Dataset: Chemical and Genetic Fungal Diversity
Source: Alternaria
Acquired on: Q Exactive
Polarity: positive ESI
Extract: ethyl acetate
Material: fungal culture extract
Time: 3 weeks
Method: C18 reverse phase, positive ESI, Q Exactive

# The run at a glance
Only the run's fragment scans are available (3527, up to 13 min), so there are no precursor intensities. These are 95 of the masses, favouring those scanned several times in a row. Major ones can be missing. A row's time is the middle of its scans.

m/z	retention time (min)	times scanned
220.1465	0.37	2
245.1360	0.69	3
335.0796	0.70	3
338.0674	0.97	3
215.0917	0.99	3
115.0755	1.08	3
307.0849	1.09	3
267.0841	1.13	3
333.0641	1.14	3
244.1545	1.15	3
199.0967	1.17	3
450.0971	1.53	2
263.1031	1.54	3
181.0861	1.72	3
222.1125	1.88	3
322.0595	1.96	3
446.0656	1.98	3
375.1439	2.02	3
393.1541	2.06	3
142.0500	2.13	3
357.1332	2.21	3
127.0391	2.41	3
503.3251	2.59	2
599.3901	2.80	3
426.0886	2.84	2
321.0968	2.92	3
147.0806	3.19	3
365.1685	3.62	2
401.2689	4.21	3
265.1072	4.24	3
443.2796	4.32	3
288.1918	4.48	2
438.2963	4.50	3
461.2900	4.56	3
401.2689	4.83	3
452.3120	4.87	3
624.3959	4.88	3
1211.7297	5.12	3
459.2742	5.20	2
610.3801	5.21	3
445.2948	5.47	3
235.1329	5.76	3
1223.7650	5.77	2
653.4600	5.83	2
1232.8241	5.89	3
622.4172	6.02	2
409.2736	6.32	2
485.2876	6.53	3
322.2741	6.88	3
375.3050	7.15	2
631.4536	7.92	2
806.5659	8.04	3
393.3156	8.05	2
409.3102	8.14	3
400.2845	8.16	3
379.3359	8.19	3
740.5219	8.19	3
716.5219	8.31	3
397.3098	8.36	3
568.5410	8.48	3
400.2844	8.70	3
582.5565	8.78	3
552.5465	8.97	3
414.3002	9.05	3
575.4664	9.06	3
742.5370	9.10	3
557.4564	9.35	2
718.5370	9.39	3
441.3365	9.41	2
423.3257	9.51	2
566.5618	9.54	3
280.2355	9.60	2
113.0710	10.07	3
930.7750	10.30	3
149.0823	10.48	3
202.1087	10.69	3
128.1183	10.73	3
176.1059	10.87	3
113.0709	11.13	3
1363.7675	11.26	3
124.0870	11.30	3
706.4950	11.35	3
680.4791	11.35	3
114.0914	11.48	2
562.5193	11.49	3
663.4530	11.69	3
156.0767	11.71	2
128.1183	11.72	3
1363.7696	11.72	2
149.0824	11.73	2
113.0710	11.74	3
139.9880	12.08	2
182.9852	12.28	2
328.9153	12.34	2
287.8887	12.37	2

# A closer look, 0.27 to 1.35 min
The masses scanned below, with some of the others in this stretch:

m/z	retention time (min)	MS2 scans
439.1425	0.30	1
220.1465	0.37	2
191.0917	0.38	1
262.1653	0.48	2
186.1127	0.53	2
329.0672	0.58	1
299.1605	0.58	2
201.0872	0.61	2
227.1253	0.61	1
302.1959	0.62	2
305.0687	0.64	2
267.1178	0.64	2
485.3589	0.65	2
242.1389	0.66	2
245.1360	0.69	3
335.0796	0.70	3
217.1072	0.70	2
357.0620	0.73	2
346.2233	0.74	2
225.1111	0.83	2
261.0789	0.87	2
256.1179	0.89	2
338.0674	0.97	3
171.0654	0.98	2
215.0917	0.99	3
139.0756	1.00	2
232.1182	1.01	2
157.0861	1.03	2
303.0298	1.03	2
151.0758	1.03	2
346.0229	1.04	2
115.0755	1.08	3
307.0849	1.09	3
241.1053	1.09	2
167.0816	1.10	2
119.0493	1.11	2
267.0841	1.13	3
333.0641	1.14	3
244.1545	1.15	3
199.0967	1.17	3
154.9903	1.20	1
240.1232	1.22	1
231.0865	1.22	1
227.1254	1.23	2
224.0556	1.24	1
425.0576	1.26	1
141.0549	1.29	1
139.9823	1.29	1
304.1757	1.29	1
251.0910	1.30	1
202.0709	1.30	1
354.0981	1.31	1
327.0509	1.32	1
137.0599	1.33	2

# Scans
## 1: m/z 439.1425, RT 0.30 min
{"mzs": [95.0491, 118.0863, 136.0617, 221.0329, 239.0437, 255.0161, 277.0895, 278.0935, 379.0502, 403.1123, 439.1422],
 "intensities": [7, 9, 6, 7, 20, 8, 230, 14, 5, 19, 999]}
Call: Ion C15H28NaO13+, likely [M+Na]+ of C15H28O13; structure open. Estimated probability 0.98.
Structure candidates for C15H28O13 [M+Na]+, most likely first:
OCC(O)COC1OC(CO)C(OC2OC(CO)C(O)C(O)C2O)C(O)C1O (7%)
OCC(O)COC1OC(COC2OC(CO)C(O)C(O)C2O)C(O)C(O)C1O (4%)
2-(D-glucopyranosyloxy)-3-hydroxypropyl D-galactopyranoside, OCC(COC1OC(CO)C(O)C(O)C1O)OC1OC(CO)C(O)C(O)C1O (4%)
OCC1OC(OCC(O)COC2OC(CO)C(O)C(O)C2O)C(O)C(O)C1O (4%)
none of these (81%)
Peak assignments:
439.1422: C15H28NaO13+ precursor
277.0895: C9H18NaO8+

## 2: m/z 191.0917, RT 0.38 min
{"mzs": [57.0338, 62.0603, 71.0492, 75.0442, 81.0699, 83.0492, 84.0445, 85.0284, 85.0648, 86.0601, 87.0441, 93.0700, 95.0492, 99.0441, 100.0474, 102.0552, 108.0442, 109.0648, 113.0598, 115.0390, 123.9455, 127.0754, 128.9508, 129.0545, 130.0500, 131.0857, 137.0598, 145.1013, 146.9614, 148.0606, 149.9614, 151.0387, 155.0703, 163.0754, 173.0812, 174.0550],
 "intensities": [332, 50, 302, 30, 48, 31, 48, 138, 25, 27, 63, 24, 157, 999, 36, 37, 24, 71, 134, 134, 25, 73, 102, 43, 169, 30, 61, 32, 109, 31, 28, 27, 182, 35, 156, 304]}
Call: Ion formula C8H15O5+; adduct and structure open. Estimated probability 1.00.
Peak assignments:
173.0812: C8H13O4+ (H2O lost)
155.0703: C8H11O3+ (2 H2O lost)
137.0598: C8H9O2+ (3 H2O lost)
129.0545: C6H9O3+ (C2H6O2 lost)
127.0754: C7H11O2+ (CH2O2 + H2O lost)
115.0390: C5H7O3+ (C3H8O2 lost)
113.0598: C6H9O2+ (C2H6O3 lost)
109.0648: C7H9O+
99.0441: C5H7O2+ (C3H8O3 lost)
95.0492: C6H7O+
87.0441: C4H7O2+
85.0284: C4H5O2+
81.0699: C6H9+
71.0492: C4H7O+
57.0338: C3H5O+

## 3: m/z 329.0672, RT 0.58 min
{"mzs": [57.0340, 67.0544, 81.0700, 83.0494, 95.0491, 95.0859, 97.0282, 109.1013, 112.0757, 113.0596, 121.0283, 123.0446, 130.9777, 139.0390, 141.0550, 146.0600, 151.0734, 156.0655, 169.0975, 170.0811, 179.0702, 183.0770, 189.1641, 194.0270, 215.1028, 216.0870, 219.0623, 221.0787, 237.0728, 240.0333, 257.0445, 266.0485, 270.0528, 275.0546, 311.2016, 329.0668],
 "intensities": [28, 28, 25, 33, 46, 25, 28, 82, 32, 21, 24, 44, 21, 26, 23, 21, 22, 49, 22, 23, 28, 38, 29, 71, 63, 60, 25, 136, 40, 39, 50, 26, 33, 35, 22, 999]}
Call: By mass alone: 169.0975 C8H13N2O2+, 141.0550 C7H9O3+, 139.0390 C7H7O3+, 123.0446 C7H7O2+, 113.0596 C6H9O2+, 112.0757 C6H10NO+, 109.1013 C8H13+, 97.0282 C5H5O2+, 95.0859 C7H11+, 95.0491 C6H7O+, 83.0494 C5H7O+, 81.0700 C6H9+, 67.0544 C5H7+, 57.0340 C3H5O+.

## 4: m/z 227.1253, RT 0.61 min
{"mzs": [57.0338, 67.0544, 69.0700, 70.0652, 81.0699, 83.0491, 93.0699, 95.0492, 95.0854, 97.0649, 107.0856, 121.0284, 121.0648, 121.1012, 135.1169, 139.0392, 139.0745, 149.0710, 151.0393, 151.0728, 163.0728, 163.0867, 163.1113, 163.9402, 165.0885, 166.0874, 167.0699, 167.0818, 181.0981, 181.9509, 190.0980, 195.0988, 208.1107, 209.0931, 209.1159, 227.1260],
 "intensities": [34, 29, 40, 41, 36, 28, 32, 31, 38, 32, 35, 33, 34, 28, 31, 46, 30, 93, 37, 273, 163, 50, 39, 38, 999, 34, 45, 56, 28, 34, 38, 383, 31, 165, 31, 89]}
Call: Ion formula C10H20NaO4+; adduct and structure open. Another ion of the same compound would help confirm this. Estimated probability 0.95.
Peak assignments:
227.1260: C10H20NaO4+ precursor
195.0988: C9H16NaO3+ (CH4O lost)
165.0885: C8H14NaO2+ (C2H6O2 lost)
151.0728: C7H12NaO2+ (C3H8O2 lost)

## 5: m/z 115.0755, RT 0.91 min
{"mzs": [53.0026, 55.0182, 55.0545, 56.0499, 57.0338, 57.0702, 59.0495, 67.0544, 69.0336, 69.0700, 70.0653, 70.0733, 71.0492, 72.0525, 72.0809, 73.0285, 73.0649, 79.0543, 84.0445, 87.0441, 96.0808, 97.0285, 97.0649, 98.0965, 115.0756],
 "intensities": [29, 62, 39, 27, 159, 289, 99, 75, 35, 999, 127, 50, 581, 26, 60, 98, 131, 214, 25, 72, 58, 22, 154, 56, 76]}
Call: Precursor loses H2O to 97.0649, 2 H2O to 79.0543, C2H2O to 73.0649, CH2O2 to 69.0700. By mass alone: 97.0649 C6H9O+, 87.0441 C4H7O2+, 73.0649 C4H9O+, 73.0285 C3H5O2+, 71.0492 C4H7O+, 70.0653 C4H8N+, 69.0700 C5H9+, 67.0544 C5H7+, 59.0495 C3H7O+, 57.0702 C4H9+, 57.0338 C3H5O+, 55.0182 C3H3O+.

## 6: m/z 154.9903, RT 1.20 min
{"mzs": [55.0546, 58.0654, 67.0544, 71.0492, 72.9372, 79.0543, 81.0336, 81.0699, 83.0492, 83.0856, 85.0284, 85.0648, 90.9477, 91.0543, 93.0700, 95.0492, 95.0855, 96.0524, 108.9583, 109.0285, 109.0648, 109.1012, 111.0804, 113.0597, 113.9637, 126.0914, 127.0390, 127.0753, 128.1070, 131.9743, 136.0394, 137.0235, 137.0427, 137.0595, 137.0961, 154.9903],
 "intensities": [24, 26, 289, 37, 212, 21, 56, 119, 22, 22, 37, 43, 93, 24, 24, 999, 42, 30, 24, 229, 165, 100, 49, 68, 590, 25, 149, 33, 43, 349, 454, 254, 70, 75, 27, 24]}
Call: Reads as iron adduct ion (FeC4H7N2O+). This scan alone may not settle the call. Estimated probability 0.92.

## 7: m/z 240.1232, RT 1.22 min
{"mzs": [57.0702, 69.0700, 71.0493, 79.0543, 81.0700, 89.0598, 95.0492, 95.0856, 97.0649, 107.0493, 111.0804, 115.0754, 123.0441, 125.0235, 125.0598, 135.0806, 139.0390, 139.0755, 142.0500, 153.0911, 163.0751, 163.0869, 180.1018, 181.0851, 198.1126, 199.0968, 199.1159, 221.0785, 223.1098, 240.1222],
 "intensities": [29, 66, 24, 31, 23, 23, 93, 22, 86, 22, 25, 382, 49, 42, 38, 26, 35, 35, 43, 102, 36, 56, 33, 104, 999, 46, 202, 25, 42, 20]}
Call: Ion C12H18NO4+, likely [M+H]+ of C12H17NO4; structure open. Estimated probability 0.76.
Peak assignments:
240.1222: C12H18NO4+ precursor
199.0968: C10H15O4+ (C2H3N lost)
198.1126: C10H16NO3+ (C2H2O lost)
181.0851: C10H13O3+ (C2H5NO lost)
153.0911: C9H13O2+ (C3H5NO2 lost)
142.0500: C6H8NO3+ (C6H10O lost)
125.0235: C6H5O3+
123.0441: C7H7O2+
115.0754: C6H11O2+
97.0649: C6H9O+
95.0492: C6H7O+
69.0700: C5H9+

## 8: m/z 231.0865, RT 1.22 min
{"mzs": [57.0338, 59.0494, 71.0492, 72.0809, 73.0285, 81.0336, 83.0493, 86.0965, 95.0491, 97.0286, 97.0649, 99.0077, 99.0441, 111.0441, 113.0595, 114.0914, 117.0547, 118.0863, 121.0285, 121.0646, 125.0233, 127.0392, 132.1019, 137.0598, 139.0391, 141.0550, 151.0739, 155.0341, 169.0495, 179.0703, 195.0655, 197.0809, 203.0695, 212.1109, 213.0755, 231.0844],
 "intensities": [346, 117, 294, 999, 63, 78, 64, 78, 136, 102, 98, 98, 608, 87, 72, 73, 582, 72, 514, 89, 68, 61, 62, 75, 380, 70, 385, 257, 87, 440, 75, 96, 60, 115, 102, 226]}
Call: Ion formula C10H15O6+; adduct and structure open. Estimated probability 0.93.
Peak assignments:
231.0844: C10H15O6+ precursor
213.0755: C10H13O5+ (H2O lost)
195.0655: C10H11O4+ (2 H2O lost)
169.0495: C8H9O4+ (C2H6O2 lost)
155.0341: C7H7O4+ (C3H8O2 lost)
141.0550: C7H9O3+ (C3H6O3 lost)
139.0391: C7H7O3+ (C3H8O3 lost)
137.0598: C8H9O2+ (C2H6O4 lost)
127.0392: C6H7O3+
125.0233: C6H5O3+
121.0646: C8H9O+
121.0285: C7H5O2+
117.0547: C5H9O3+
113.0595: C6H9O2+
111.0441: C6H7O2+
99.0441: C5H7O2+
99.0077: C4H3O3+
97.0649: C6H9O+
97.0286: C5H5O2+
95.0491: C6H7O+
83.0493: C5H7O+
81.0336: C5H5O+
73.0285: C3H5O2+
71.0492: C4H7O+
59.0494: C3H7O+
57.0338: C3H5O+

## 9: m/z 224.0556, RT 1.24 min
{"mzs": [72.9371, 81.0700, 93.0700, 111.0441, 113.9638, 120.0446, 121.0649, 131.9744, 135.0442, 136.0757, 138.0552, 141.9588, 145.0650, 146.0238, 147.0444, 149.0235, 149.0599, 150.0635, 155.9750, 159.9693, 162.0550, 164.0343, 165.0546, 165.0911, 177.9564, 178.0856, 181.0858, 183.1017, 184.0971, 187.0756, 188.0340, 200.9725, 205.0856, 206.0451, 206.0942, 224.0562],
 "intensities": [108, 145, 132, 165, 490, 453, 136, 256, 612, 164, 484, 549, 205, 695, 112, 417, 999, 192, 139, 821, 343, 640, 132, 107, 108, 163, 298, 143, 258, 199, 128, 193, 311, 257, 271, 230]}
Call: [M+H]+ of C10H9NO5; best candidate, uncertain: 2-(2-carboxyacetamido)benzoic acid, O=C(O)CC(=O)Nc1ccccc1C(=O)O. Estimated probability 0.52.
Structure candidates for C10H9NO5 [M+H]+, most likely first:
2-(2-carboxyacetamido)benzoic acid, O=C(O)CC(=O)Nc1ccccc1C(=O)O (52%)
none of these (48%)
Peak assignments:
224.0562: C10H10NO5+ precursor
206.0451: C10H8NO4+ (H2O lost)
188.0340: C10H6NO3+ (2 H2O lost)
165.0546: C9H9O3+ (CHNO2 lost)
164.0343: C8H6NO3+ (C2H4O2 lost)
162.0550: C9H8NO2+ (CH2O3 lost)
149.0599: C9H9O2+ (CHNO3 lost)
149.0235: C8H5O3+ (C2H5NO2 lost)
147.0444: C9H7O2+ (CH3NO3 lost)
138.0552: C7H8NO2+ (C3H2O3 lost)
136.0757: C8H10NO+ (C2O4 lost)
135.0442: C8H7O2+ (C2H3NO3 lost)
121.0649: C8H9O+
120.0446: C7H6NO+
111.0441: C6H7O2+
93.0700: C7H9+

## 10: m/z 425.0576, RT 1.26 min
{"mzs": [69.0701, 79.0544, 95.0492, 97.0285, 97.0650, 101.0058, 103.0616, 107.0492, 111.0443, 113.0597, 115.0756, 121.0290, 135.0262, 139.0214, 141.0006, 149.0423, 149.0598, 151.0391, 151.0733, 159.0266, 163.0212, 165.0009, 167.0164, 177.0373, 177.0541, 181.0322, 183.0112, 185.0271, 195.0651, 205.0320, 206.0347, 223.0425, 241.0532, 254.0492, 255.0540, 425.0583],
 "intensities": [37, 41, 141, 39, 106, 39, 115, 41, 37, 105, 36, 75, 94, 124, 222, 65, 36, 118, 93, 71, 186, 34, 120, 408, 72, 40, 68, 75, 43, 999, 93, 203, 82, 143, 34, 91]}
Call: By mass alone: 113.0597 C6H9O2+, 97.0650 C6H9O+, 95.0492 C6H7O+.

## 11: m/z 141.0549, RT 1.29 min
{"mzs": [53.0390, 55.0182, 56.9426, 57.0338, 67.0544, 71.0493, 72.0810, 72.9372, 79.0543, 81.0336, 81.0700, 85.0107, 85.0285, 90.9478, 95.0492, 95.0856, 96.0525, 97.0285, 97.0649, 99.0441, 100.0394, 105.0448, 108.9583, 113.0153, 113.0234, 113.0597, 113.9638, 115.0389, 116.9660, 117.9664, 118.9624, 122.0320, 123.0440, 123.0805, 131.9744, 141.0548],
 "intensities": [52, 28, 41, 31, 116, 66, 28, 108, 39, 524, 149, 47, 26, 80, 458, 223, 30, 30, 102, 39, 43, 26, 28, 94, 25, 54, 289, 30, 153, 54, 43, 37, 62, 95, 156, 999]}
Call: Ion C7H9O3+, likely [M+H]+ of C7H8O3; structure open. Estimated probability 0.75.
Structure candidates for C7H8O3 [M+H]+, most likely first:
3-(furan-2-yl)propanoic acid, O=C(O)CCc1ccco1 (12%)
none of these (88%)
Peak assignments:
141.0548: C7H9O3+ precursor
123.0440: C7H7O2+ (H2O lost)
115.0389: C5H7O3+ (C2H2 lost)
113.0597: C6H9O2+ (CO lost)
113.0234: C5H5O3+ (C2H4 lost)
99.0441: C5H7O2+ (C2H2O lost)
97.0649: C6H9O+ (CO2 lost)
97.0285: C5H5O2+ (C2H4O lost)
95.0492: C6H7O+ (CH2O2 lost)
85.0285: C4H5O2+ (C3H4O lost)
81.0336: C5H5O+ (C2H4O2 lost)
79.0543: C6H7+ (CH2O3 lost)
71.0493: C4H7O+ (C3H2O2 lost)
67.0544: C5H7+ (C2H2O3 lost)
57.0338: C3H5O+ (C4H4O2 lost)
55.0182: C3H3O+ (C4H6O2 lost)
53.0390: C4H5+ (C3H4O3 lost)

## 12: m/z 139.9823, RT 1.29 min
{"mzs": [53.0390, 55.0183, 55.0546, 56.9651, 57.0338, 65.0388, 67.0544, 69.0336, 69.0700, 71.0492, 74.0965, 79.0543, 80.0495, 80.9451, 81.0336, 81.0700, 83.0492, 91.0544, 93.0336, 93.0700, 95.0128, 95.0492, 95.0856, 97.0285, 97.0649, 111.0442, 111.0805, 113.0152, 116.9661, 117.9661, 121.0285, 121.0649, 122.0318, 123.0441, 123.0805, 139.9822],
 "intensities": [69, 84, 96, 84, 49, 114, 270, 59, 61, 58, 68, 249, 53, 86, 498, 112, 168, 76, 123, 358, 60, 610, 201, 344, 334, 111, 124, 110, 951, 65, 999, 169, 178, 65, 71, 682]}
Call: Not annotated.

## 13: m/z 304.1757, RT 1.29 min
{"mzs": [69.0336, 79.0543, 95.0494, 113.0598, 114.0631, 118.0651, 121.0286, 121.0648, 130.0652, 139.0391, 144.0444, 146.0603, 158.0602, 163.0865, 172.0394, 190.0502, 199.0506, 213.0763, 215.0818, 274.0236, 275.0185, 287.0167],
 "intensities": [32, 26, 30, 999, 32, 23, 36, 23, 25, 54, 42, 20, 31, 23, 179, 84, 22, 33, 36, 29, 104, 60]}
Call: Likely C=C(C)C(=O)OCCOCCOCCOC(=O)C(=C)C (C14H22O6, [M+NH4]+). Estimated probability 0.70. Class: Carboxylic acids and derivatives.
Structure candidates for C14H22O6 [M+NH4]+, most likely first:
C=C(C)C(=O)OCCOCCOCCOC(=O)C(=C)C (70%)
none of these (30%)
Peak assignments:
139.0391: C7H7O3+
113.0598: C6H9O2+ from *CCOC(=O)C(=C)C

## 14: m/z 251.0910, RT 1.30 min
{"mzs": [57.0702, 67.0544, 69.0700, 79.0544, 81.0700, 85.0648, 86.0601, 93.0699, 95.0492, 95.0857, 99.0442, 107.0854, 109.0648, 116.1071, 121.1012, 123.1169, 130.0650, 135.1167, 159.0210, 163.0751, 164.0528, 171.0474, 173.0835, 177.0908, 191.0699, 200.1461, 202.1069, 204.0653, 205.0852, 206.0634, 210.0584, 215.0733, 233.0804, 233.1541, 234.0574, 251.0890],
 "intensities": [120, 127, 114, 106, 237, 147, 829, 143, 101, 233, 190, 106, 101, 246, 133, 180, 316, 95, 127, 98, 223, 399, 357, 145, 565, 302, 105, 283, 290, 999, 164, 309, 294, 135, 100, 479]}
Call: Best ion formula, uncertain: C13H15O5+. This scan alone may not settle the call.

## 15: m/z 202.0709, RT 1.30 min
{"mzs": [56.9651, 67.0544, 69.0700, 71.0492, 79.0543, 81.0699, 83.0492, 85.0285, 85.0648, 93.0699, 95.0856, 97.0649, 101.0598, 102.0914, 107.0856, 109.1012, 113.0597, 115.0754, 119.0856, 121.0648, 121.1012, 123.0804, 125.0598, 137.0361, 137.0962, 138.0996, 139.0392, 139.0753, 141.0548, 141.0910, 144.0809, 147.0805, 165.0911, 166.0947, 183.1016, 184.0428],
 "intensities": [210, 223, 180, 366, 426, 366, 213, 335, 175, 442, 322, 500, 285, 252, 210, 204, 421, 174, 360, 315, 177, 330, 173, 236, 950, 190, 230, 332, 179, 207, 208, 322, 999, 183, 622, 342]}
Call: Best ion formula, uncertain: C8H12NO5+. This scan alone may not settle the call.

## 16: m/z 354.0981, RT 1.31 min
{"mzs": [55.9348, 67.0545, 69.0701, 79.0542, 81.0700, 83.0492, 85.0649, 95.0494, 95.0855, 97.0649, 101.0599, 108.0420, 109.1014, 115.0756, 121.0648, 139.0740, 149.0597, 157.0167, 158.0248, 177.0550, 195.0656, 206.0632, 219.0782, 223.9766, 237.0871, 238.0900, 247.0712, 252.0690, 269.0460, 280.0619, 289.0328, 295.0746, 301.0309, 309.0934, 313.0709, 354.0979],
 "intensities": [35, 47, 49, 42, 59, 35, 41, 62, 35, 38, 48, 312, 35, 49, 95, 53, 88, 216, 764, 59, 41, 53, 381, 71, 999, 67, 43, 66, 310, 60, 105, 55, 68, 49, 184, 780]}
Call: By mass alone: 121.0648 C8H9O+, 95.0494 C6H7O+, 81.0700 C6H9+.

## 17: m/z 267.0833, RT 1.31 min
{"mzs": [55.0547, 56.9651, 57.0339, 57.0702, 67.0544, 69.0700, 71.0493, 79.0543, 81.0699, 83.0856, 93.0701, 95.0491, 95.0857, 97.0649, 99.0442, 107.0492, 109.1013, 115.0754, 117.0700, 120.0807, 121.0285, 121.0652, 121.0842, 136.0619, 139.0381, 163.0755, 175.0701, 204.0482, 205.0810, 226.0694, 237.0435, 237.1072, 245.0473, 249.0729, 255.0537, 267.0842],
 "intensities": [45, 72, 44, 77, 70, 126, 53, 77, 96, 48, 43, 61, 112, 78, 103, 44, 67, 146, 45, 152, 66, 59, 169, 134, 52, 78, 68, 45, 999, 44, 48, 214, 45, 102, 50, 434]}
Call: Candidate ion formulas, none certain: C9H11N6O4+ 0.57. The first would be C9H10N6O4 as [M+H]+. If C9H11N6O4+: fragments: 249.0729 C9H9N6O3+, 136.0619 C5H6N5+, 99.0442 C5H7O2+, 71.0493 C4H7O+, 69.0700 C5H9+, 67.0544 C5H7+, 57.0339 C3H5O+, 55.0547 C4H7+. Precursor loses H2O to 249.0729.

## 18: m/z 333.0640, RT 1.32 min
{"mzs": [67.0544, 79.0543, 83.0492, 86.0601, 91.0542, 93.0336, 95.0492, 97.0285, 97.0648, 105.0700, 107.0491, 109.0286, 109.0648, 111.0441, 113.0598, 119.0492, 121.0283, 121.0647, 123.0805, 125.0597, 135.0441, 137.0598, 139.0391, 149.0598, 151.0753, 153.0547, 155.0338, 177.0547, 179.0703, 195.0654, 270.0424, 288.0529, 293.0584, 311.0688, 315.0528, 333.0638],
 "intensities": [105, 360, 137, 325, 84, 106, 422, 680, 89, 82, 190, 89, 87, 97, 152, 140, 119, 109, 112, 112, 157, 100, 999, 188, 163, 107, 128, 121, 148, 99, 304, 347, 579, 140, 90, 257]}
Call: Reads as calcium adduct ion (CaC15H17O6+). Estimated probability 0.53.

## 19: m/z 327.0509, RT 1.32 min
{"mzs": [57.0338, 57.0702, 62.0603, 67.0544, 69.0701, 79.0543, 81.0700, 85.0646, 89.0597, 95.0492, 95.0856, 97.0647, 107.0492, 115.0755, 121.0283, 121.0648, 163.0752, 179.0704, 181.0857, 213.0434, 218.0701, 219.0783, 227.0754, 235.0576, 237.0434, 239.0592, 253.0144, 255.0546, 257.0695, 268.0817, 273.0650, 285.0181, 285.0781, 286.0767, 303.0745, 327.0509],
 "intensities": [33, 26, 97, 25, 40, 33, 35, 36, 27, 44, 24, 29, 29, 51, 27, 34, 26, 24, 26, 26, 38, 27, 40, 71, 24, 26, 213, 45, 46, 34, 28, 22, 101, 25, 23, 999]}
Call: Reads as metal adduct ion. Estimated probability 0.55.

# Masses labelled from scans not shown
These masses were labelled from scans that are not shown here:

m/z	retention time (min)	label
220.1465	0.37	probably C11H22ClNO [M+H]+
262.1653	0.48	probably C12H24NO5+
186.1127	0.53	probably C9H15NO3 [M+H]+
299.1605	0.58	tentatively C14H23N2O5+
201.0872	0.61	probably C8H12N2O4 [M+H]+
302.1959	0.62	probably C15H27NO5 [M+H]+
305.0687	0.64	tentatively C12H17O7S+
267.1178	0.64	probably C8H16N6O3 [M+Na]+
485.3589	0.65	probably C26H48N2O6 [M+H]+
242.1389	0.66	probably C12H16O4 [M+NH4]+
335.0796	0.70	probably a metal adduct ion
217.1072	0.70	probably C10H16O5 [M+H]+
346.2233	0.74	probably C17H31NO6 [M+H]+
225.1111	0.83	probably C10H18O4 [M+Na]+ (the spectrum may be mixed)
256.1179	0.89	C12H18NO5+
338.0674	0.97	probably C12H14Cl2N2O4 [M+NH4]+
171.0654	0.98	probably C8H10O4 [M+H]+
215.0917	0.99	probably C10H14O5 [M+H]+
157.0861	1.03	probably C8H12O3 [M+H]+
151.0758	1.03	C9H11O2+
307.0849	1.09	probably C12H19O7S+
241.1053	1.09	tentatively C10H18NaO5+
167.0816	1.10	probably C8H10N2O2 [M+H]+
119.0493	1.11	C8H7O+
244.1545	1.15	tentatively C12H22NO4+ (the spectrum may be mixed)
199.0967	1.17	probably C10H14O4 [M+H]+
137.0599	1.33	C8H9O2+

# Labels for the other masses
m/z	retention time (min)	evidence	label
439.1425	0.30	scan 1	probably C15H28O13 [M+Na]+
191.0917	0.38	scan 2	C8H15O5+
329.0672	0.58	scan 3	not assigned
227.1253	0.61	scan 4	probably C10H20NaO4+
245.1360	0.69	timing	probably [M+H]+ of the molecule that gives 267.1178 (C8H16N6O3)
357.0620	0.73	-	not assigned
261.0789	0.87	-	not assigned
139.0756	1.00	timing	probably [M+H-H2O]+ of the molecule that gives 157.0861 (C8H12O3)
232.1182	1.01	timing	probably [M+NH4]+ of the molecule that gives 215.0917 (C10H14O5)
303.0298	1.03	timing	probably [M+H-H2O]+ of the molecule that gives 338.0674 (C12H14Cl2N2O4)
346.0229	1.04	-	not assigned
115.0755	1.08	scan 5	not assigned
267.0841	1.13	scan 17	not assigned
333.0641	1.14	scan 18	probably a calcium adduct ion
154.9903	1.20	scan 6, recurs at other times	probably an iron adduct ion (perhaps background, or a peak's tail)
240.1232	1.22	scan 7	probably C12H17NO4 [M+H]+
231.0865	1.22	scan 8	C10H15O6+
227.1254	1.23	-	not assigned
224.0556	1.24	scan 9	tentatively 2-(2-carboxyacetamido)benzoic acid, C10H9NO5 [M+H]+
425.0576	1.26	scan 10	not assigned
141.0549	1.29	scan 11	probably C7H8O3 [M+H]+
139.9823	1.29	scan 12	not assigned
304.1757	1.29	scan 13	likely C=C(C)C(=O)OCCOCCOCCOC(=O)C(=C)C, C14H22O6 [M+NH4]+, usually a lab contaminant
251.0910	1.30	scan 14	tentatively C13H15O5+
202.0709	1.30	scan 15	tentatively C8H12NO5+
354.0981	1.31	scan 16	not assigned
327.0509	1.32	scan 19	probably a metal adduct ion

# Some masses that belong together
- At 0.64 min, 2 masses probably come from one molecule, C8H16N6O3: 267.1178 [M+Na]+ and 245.1360 [M+H]+.
- At 0.97 min, 2 masses probably come from one molecule, C12H14Cl2N2O4: 338.0674 [M+NH4]+ and 303.0298 [M+H-H2O]+.
- At 0.99 min, 2 masses probably come from one molecule, C10H14O5: 215.0917 [M+H]+ and 232.1182 [M+NH4]+.
- At 1.03 min, 2 masses probably come from one molecule, C8H12O3: 157.0861 [M+H]+ and 139.0756 [M+H-H2O]+.